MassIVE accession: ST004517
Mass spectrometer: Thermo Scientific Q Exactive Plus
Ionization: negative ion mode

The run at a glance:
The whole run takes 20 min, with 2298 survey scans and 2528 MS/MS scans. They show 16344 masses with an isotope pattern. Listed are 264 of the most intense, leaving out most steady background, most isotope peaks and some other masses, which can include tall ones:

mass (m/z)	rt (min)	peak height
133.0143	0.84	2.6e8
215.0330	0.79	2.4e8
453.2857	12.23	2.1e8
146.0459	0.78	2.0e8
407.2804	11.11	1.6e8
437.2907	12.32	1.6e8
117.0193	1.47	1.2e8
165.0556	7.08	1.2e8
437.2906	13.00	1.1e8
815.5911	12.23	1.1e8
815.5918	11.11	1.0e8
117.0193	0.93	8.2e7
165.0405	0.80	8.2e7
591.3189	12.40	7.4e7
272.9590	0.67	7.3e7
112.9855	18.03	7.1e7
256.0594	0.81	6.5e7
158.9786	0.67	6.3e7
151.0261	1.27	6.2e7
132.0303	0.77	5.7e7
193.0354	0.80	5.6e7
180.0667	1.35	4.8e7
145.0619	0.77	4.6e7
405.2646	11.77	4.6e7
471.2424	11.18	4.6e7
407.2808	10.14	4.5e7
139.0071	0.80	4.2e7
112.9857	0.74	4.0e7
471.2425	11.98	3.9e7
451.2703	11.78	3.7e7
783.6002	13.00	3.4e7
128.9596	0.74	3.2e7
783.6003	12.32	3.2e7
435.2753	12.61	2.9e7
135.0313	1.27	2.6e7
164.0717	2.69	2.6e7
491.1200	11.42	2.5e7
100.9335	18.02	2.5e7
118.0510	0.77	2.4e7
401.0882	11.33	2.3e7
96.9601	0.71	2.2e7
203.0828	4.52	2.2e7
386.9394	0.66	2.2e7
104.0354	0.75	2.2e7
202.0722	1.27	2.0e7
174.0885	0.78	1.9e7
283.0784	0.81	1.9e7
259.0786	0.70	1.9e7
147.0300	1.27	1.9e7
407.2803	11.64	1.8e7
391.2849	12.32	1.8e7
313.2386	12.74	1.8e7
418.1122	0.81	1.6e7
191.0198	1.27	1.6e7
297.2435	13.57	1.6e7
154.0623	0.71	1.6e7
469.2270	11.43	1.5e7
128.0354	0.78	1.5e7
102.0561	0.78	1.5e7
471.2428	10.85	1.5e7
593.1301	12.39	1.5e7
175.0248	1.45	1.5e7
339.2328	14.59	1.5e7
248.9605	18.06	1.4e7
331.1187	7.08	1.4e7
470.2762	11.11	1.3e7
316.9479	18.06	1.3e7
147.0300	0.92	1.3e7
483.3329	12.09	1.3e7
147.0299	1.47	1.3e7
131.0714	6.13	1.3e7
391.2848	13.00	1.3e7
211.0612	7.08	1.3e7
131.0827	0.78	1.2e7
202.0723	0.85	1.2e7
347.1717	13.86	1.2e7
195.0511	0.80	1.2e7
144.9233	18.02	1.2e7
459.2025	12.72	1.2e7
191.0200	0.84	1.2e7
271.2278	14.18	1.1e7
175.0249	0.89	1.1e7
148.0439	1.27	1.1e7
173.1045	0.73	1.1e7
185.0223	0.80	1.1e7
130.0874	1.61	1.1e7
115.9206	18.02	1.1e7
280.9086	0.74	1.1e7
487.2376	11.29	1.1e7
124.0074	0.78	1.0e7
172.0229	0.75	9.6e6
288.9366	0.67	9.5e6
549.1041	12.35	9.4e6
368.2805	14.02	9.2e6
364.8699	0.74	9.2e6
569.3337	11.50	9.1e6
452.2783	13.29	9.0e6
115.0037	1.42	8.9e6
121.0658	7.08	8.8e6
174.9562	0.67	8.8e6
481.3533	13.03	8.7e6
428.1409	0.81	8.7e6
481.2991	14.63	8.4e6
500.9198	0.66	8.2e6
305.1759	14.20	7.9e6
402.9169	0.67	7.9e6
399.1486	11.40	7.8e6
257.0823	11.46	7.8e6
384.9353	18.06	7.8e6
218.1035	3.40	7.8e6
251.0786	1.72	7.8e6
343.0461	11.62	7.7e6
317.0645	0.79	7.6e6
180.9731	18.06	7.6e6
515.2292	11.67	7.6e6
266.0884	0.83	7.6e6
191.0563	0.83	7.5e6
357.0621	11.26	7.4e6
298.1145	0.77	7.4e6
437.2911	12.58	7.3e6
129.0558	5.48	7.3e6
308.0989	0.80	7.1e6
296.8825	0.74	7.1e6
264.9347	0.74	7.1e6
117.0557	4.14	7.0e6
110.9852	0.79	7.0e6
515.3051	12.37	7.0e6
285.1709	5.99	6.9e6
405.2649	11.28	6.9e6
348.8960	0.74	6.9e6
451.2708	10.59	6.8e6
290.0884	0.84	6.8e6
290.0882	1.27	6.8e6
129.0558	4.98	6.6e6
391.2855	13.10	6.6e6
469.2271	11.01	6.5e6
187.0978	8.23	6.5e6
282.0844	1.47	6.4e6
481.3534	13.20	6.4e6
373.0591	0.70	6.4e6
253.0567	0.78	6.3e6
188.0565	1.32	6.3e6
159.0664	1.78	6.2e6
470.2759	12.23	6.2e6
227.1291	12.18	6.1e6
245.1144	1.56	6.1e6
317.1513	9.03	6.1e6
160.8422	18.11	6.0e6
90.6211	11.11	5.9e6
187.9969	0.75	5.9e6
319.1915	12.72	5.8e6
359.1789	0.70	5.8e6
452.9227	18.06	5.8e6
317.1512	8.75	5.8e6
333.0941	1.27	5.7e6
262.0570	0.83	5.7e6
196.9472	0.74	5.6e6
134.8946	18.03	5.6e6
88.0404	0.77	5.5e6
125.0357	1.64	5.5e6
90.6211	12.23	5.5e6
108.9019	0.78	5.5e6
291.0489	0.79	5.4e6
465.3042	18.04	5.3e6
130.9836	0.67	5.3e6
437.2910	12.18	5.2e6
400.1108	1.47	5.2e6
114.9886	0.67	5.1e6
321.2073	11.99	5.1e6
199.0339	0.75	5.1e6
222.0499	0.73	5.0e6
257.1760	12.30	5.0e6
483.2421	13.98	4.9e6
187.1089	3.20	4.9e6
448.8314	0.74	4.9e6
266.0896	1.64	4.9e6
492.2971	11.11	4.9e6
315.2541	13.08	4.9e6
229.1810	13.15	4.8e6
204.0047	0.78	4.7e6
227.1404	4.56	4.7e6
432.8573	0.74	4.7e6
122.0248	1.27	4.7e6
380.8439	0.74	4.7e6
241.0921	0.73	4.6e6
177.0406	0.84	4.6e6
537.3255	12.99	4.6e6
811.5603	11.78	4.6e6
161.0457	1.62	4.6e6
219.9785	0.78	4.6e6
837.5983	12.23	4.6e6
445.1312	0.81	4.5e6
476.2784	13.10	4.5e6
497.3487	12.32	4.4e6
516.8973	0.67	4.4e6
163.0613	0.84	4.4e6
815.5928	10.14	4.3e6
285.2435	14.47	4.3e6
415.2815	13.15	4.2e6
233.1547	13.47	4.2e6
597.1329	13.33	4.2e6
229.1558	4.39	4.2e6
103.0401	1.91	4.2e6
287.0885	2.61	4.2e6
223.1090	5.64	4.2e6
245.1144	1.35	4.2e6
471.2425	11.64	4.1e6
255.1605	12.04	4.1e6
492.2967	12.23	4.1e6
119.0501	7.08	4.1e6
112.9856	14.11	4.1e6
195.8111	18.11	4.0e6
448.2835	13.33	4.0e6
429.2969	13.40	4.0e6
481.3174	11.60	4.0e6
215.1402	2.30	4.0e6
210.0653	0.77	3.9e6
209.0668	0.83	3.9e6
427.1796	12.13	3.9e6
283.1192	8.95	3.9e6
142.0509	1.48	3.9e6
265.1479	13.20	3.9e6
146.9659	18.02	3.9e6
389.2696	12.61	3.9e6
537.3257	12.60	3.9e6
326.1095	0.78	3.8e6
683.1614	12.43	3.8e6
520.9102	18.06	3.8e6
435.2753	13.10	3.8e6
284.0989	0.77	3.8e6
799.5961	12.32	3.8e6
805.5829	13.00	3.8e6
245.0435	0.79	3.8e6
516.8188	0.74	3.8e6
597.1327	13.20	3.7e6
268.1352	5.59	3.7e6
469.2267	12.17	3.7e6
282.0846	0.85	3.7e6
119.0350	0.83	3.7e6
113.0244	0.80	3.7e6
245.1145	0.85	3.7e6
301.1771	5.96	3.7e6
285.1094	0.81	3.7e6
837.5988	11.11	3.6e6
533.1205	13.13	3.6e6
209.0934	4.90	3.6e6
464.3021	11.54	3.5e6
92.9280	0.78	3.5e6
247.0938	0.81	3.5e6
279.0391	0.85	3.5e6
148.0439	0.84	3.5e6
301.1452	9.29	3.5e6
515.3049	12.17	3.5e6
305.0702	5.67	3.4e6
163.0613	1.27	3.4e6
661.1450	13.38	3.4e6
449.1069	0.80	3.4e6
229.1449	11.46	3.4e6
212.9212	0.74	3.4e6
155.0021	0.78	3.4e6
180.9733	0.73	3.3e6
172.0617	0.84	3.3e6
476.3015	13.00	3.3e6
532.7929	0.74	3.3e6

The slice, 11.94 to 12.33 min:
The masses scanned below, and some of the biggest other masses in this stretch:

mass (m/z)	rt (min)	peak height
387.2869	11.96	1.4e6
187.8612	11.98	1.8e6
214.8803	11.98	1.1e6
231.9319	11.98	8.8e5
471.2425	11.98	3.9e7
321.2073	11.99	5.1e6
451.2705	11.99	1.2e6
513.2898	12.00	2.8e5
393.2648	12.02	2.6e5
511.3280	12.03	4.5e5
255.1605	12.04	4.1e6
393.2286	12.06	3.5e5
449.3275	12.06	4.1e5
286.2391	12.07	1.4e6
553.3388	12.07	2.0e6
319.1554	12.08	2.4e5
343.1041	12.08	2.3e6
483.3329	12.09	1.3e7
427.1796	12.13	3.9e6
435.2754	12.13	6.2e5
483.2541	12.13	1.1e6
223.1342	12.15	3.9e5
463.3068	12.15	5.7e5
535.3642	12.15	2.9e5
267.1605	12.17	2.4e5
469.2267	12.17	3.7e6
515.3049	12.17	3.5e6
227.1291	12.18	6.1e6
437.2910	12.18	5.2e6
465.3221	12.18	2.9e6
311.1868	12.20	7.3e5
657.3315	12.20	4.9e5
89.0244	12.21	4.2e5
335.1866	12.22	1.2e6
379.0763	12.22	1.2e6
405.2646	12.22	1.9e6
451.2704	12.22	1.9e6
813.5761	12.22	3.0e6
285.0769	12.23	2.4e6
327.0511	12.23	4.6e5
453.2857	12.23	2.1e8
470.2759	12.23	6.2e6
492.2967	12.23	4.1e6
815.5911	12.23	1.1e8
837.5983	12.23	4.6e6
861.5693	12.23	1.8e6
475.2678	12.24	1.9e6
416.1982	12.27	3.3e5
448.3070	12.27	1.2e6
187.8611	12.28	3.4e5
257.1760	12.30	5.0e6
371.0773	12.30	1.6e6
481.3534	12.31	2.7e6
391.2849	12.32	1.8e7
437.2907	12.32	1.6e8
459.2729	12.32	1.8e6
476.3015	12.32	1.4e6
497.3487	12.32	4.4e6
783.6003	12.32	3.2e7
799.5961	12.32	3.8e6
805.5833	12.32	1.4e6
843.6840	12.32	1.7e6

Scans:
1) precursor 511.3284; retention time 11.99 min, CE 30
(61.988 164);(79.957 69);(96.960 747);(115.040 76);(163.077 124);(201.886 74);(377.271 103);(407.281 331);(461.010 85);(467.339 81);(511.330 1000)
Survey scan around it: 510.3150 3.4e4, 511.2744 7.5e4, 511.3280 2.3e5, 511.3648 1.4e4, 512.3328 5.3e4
Tentative composition C28H47O8-. This scan alone may not settle the call.

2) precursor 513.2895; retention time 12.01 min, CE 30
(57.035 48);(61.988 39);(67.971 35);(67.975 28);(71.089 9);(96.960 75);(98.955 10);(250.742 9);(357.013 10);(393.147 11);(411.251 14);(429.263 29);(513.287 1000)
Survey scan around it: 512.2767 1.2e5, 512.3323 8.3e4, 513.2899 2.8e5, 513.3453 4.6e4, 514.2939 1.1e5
The ion is C27H45O7S-. This scan alone may not settle the call.

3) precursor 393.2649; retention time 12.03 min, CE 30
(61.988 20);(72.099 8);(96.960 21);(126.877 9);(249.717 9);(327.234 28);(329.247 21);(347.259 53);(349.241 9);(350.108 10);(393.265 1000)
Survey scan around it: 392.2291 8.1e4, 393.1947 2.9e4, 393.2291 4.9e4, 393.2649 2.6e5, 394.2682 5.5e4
The ion is C23H37O5-.

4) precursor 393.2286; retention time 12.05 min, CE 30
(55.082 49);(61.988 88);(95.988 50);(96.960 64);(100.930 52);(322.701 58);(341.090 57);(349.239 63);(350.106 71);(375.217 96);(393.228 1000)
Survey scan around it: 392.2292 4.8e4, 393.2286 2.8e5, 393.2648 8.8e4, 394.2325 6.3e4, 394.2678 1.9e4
Tentative composition C22H33O6-.

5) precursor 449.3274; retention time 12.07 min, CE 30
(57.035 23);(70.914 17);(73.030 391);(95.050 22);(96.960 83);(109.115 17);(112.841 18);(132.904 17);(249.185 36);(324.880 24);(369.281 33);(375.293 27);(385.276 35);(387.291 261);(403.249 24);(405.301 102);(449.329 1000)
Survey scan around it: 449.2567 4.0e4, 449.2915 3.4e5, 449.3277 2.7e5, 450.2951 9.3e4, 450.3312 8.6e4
Likely formula C27H46O5 ([M-H]-, ion C27H45O5-). (p = 0.94).
Fragment ions: 449.329 C27H45O5- precursor | 405.301 C25H41O4- (C2H4O lost) | 387.291 C25H39O3- (C2H6O2 lost) | 385.276 C25H37O3- | 369.281 C25H37O2- | 95.050 C6H7O- | 73.030 C3H5O2- | 57.035 C3H5O-
Structure candidates for C27H46O5 [M-H]-, most likely first: 3alpha,7alpha,24-trihydroxy-5beta-cholestan-26-oic acid, CC(CCC(O)C(C)C(=O)O)C1CCC2C3C(O)CC4CC(O)CCC4(C)C3CCC12C (24%) | CC(CCC(O)C(C)C(=O)O)C1CCC2C3CC(O)C4CC(O)CCC4(C)C3CCC12C (15%) | 3alpha,12alpha,24R-Trihydroxy-5beta-cholestan-26-oic acid, CC(CCC(O)C(C)C(=O)O)C1CCC2C3CCC4CC(O)CCC4(C)C3CC(O)C12C (3%) | something else (58%)

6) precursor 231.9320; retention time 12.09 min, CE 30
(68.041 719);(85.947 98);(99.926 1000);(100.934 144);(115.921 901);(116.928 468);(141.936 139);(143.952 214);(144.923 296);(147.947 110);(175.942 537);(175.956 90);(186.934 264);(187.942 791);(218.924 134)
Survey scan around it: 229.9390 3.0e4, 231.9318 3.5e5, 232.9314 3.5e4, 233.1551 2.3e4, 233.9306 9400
Reads as inorganic or metal-containing ion. (p = 0.80)

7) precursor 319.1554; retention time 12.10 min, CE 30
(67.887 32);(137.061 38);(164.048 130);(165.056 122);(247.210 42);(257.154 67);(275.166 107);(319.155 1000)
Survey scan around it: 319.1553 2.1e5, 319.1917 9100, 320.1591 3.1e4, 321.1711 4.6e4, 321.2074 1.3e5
[M-H]- of C18H24O5; best candidate, uncertain: a Zearalenol, CC1CCCC(O)CCCC=Cc2cc(O)cc(O)c2C(=O)O1. (p = 0.52).
Fragment ions: 319.155 C18H23O5- precursor | 275.166 C17H23O3- (CO2 lost) | 257.154 C17H21O2- (CH2O3 lost) | 165.056 C9H9O3- | 164.048 C9H8O3-• | 137.061 C8H9O2-
Structure candidates for C18H24O5 [M-H]-, most likely first: a Zearalenol, CC1CCCC(O)CCCC=Cc2cc(O)cc(O)c2C(=O)O1 (52%) | something else (48%)

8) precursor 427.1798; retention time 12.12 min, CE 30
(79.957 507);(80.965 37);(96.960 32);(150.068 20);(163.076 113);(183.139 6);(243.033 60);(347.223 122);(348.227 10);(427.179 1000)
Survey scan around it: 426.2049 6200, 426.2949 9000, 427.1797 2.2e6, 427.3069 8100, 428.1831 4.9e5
Likely formula C21H32O7S ([M-H]-, ion C21H31O7S-). (p = 0.98).
Fragment ions: 427.179 C21H31O7S- precursor | 347.223 C21H31O4- (SO3 lost) | 243.033 C10H11O5S- | 163.076 C10H11O2- | 96.960 HO4S- | 80.965 HO3S-
Structure candidates for C21H32O7S [M-H]-, most likely first: Cc1c(C)c2c(c(C)c1OS(=O)(=O)O)CCC(C)(CCCC(C)CCC(=O)O)O2 (in silico) (19%) | something else (81%)

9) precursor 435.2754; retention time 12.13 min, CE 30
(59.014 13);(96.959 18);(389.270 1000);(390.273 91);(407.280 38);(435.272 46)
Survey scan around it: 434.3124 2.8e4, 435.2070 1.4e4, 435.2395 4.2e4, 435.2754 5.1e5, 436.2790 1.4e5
The ion is C25H39O6-. (p = 1.00).
Fragment ions: 435.272 C25H39O6- precursor | 389.270 C24H37O4- (CH2O2 lost)

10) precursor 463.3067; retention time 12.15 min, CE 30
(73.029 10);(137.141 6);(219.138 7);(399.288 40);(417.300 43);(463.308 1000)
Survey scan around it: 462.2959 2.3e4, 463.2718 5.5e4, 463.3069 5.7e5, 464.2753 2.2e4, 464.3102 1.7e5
Tentative composition C27H43O6-. (p = 0.55).
Fragment ions: 463.308 C27H43O6- precursor | 417.300 C26H41O4- (CH2O2 lost) | 219.138 C14H19O2- | 73.029 C3H5O2-

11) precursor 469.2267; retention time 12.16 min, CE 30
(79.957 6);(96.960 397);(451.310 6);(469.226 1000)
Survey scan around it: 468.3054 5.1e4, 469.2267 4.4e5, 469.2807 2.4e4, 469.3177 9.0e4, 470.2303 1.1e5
Tentative composition C24H37O7S-. Another ion of the same compound would help confirm this. (p = 0.75).
Fragment ions: 469.226 C24H37O7S- precursor | 96.960 HO4S-

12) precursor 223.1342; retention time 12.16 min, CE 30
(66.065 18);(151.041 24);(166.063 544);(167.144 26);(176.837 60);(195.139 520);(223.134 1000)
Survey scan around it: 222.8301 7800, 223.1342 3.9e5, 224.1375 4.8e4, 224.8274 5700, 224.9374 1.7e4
Likely formula C13H20O3 ([M-H]-, ion C13H19O3-). (p = 0.99).
Fragment ions: 223.134 C13H19O3- precursor | 195.139 C12H19O2- (CO lost) | 167.144 C11H19O- (C2O2 lost) | 166.063 C9H10O3-• | 151.041 C8H7O3- (C5H12 lost)

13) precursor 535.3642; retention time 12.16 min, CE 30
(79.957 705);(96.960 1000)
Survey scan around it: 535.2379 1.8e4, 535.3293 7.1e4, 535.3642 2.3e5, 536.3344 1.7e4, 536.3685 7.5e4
Tentative composition C31H51O7-. This scan alone may not settle the call.

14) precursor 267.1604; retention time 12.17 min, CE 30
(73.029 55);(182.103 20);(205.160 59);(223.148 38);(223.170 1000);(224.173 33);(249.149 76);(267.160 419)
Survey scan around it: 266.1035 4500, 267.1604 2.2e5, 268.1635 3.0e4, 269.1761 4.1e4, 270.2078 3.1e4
Likely formula C15H24O4 ([M-H]-, ion C15H23O4-). (p = 0.99).
Fragment ions: 267.160 C15H23O4- precursor | 249.149 C15H21O3- (H2O lost) | 223.170 C14H23O2- (CO2 lost) | 205.160 C14H21O- (CH2O3 lost) | 73.029 C3H5O2-

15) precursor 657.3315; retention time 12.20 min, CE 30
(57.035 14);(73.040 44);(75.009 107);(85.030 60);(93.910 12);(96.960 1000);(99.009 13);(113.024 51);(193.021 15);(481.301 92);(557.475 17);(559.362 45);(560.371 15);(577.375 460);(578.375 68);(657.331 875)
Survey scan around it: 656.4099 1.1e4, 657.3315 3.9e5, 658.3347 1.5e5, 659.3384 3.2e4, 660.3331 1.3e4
Likely formula C33H54O11S ([M-H]-, ion C33H53O11S-). (p = 0.97).
Fragment ions: 657.331 C33H53O11S- precursor | 577.375 C33H53O8- (SO3 lost) | 559.362 C33H51O7- (H2O4S lost) | 481.301 C23H45O10- | 113.024 C5H5O3- | 96.960 HO4S- | 85.030 C4H5O2- | 75.009 C2H3O3-
Structure candidates for C33H54O11S [M-H]-, most likely first: CC(C)CCCC(C)C1CCC2C3CC(OS(=O)(=O)O)C4CC(OC5OC(C(=O)O)C(O)C(O)C5O)CCC4(C)C3=CCC12C (in silico) (13%) | CC(C)C(CCC(C)C1CCC2C3CC=C4CC(OS(=O)(=O)O)CCC4(C)C3CCC12C)OC1OC(C(=O)O)C(O)C(O)C1O (11%) | something else (76%)

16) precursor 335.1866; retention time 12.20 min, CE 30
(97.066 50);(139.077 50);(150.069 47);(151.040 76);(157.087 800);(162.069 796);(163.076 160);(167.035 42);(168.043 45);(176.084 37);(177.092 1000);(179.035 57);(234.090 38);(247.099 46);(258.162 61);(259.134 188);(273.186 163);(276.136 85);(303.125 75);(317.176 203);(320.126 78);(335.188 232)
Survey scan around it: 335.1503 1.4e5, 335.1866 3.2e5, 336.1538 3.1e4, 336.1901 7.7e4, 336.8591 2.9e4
The ion is C19H27O5-. (p = 1.00).
Fragment ions: 335.188 C19H27O5- precursor | 317.176 C19H25O4- (H2O lost) | 273.186 C18H25O2- (CH2O3 lost) | 259.134 C16H19O3- (C3H8O2 lost) | 179.035 C9H7O4- | 177.092 C11H13O2- | 167.035 C8H7O4- | 163.076 C10H11O2- | 162.069 C10H10O2-• | 157.087 C8H13O3- | 151.040 C8H7O3- | 139.077 C8H11O2- | 97.066 C6H9O-

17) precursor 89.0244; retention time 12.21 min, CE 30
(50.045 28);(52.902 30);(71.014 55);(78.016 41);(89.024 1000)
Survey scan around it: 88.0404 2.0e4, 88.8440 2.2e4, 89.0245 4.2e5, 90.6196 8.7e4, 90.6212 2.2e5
Likely formula C3H6O3 ([M-H]-, ion C3H5O3-).

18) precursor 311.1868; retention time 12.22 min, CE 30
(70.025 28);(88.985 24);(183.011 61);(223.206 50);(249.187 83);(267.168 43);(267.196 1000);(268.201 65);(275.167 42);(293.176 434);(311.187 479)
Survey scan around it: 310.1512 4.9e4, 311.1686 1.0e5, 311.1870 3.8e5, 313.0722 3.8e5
Likely formula C17H28O5 ([M-H]-, ion C17H27O5-). (p = 0.98).
Fragment ions: 311.187 C17H27O5- precursor | 293.176 C17H25O4- (H2O lost) | 267.196 C16H27O3- (CO2 lost) | 249.187 C16H25O2- (CH2O3 lost) | 223.206 C15H27O- (C2O4 lost)
Structure candidates for C17H28O5 [M-H]-, most likely first: 11-(2-hydroxy-3,4-dimethyl-5-oxofuran-2-yl)undecanoic acid, CC1=C(C)C(O)(CCCCCCCCCCC(=O)O)OC1=O (35%) | something else (65%)

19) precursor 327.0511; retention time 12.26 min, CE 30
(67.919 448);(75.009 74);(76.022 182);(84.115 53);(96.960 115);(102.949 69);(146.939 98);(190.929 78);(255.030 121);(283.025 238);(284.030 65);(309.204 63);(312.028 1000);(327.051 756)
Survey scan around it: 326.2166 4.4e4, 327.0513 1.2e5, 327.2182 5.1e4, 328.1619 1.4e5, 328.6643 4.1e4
Likely formula C17H12O7 ([M-H]-, ion C17H11O7-). (p = 0.85) The spectrum may be mixed.
Fragment ions: 327.051 C17H11O7- precursor | 75.009 C2H3O3-
Structure candidates for C17H12O7 [M-H]-, most likely first: COc1cc(-c2coc3cc4c(c(O)c3c2=O)OCO4)ccc1O (11%) | COc1c(-c2ccc3c(c2)OCO3)oc2cc(O)cc(O)c2c1=O (7%) | 5,3'-Dihydroxy-2'-methoxy-6,7-methylenedioxyisoflavone, COc1c(O)cccc1-c1coc2cc3c(c(O)c2c1=O)OCO3 (5%) | something else (77%)

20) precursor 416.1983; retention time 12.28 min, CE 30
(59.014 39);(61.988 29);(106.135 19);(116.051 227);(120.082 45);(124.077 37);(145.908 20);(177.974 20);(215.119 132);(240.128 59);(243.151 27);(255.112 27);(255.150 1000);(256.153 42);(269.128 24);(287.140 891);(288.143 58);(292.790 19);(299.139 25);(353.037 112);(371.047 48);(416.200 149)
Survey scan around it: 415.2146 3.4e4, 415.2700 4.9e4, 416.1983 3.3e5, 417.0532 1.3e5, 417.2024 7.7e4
Likely formula C25H27N3O3 ([M-H]-, ion C25H26N3O3-). (p = 0.94).
Fragment ions: 416.200 C25H26N3O3- precursor | 287.140 C16H19N2O3- | 255.150 C16H19N2O- | 215.119 C13H15N2O- | 120.082 C8H10N- | 116.051 C8H6N-

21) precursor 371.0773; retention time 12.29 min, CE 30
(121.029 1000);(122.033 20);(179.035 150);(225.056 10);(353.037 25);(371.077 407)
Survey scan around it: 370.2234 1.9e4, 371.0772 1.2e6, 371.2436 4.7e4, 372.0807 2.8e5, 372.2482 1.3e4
Likely formula C19H16O8 ([M-H]-, ion C19H15O8-). (p = 0.85).
Fragment ions: 371.077 C19H15O8- precursor | 179.035 C9H7O4- | 121.029 C7H5O2-

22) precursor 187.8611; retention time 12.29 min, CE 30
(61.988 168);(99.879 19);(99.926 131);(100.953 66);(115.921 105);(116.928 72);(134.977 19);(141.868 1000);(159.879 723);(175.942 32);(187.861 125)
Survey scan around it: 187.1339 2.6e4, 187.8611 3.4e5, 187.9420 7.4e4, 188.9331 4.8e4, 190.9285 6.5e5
Reads as inorganic or metal-containing ion. (p = 0.80)

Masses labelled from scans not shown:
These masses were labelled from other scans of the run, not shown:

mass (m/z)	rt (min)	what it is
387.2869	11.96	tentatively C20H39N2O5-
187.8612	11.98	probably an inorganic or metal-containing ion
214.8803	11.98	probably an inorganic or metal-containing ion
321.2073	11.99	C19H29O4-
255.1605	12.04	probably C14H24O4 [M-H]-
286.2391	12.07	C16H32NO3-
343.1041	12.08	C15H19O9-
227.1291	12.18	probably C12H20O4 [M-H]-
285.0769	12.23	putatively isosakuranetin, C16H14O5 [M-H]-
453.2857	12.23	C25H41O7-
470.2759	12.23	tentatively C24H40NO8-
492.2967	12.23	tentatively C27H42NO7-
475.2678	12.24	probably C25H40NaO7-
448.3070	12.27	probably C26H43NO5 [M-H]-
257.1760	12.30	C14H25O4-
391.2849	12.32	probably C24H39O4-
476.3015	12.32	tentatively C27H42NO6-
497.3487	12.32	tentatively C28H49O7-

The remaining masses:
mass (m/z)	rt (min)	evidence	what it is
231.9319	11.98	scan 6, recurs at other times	probably an inorganic or metal-containing ion (perhaps background, or a peak's tail)
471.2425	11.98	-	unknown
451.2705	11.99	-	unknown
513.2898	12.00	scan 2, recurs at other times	probably C27H45O7S- (perhaps background, or a peak's tail)
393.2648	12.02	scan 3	probably C23H37O5-
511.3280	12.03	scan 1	tentatively C28H47O8-
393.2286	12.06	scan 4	tentatively C22H33O6-
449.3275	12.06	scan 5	probably C27H46O5 [M-H]-
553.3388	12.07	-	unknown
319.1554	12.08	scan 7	tentatively a Zearalenol, C18H24O5 [M-H]-
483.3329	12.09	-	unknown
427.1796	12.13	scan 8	probably C21H32O7S [M-H]-
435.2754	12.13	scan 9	C25H39O6-
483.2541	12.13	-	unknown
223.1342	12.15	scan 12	probably C13H20O3 [M-H]-
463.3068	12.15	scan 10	tentatively C27H43O6-
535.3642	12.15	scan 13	tentatively C31H51O7-
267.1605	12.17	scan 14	probably C15H24O4 [M-H]-
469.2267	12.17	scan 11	tentatively C24H37O7S-
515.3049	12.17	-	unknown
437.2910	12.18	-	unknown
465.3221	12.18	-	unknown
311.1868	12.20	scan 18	probably C17H28O5 [M-H]-
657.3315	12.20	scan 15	probably C33H54O11S [M-H]-
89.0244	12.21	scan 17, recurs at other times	probably C3H6O3 [M-H]- (perhaps background, or a peak's tail)
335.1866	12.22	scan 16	C19H27O5-
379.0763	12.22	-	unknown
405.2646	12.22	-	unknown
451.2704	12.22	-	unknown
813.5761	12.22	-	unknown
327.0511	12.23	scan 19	probably C17H12O7 [M-H]- (the spectrum may be mixed)
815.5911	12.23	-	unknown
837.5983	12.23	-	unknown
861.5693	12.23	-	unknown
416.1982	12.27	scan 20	probably C25H27N3O3 [M-H]-
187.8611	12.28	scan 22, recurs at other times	probably an inorganic or metal-containing ion (perhaps background, or a peak's tail)
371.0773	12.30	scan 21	probably C19H16O8 [M-H]-
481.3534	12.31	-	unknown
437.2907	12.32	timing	probably [M+HCOO]- of the molecule that gives 391.2849 (C24H40O4)
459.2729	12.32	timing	probably [M-H+HCOONa]- of the molecule that gives 391.2849 (C24H40O4)
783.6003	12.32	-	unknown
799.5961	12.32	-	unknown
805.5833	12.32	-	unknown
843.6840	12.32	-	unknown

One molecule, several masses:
- At 12.32 min, 3 masses probably come from one molecule, C24H40O4: 391.2849 [M-H]-, 437.2907 [M+HCOO]- and 459.2729 [M-H+HCOONa]-.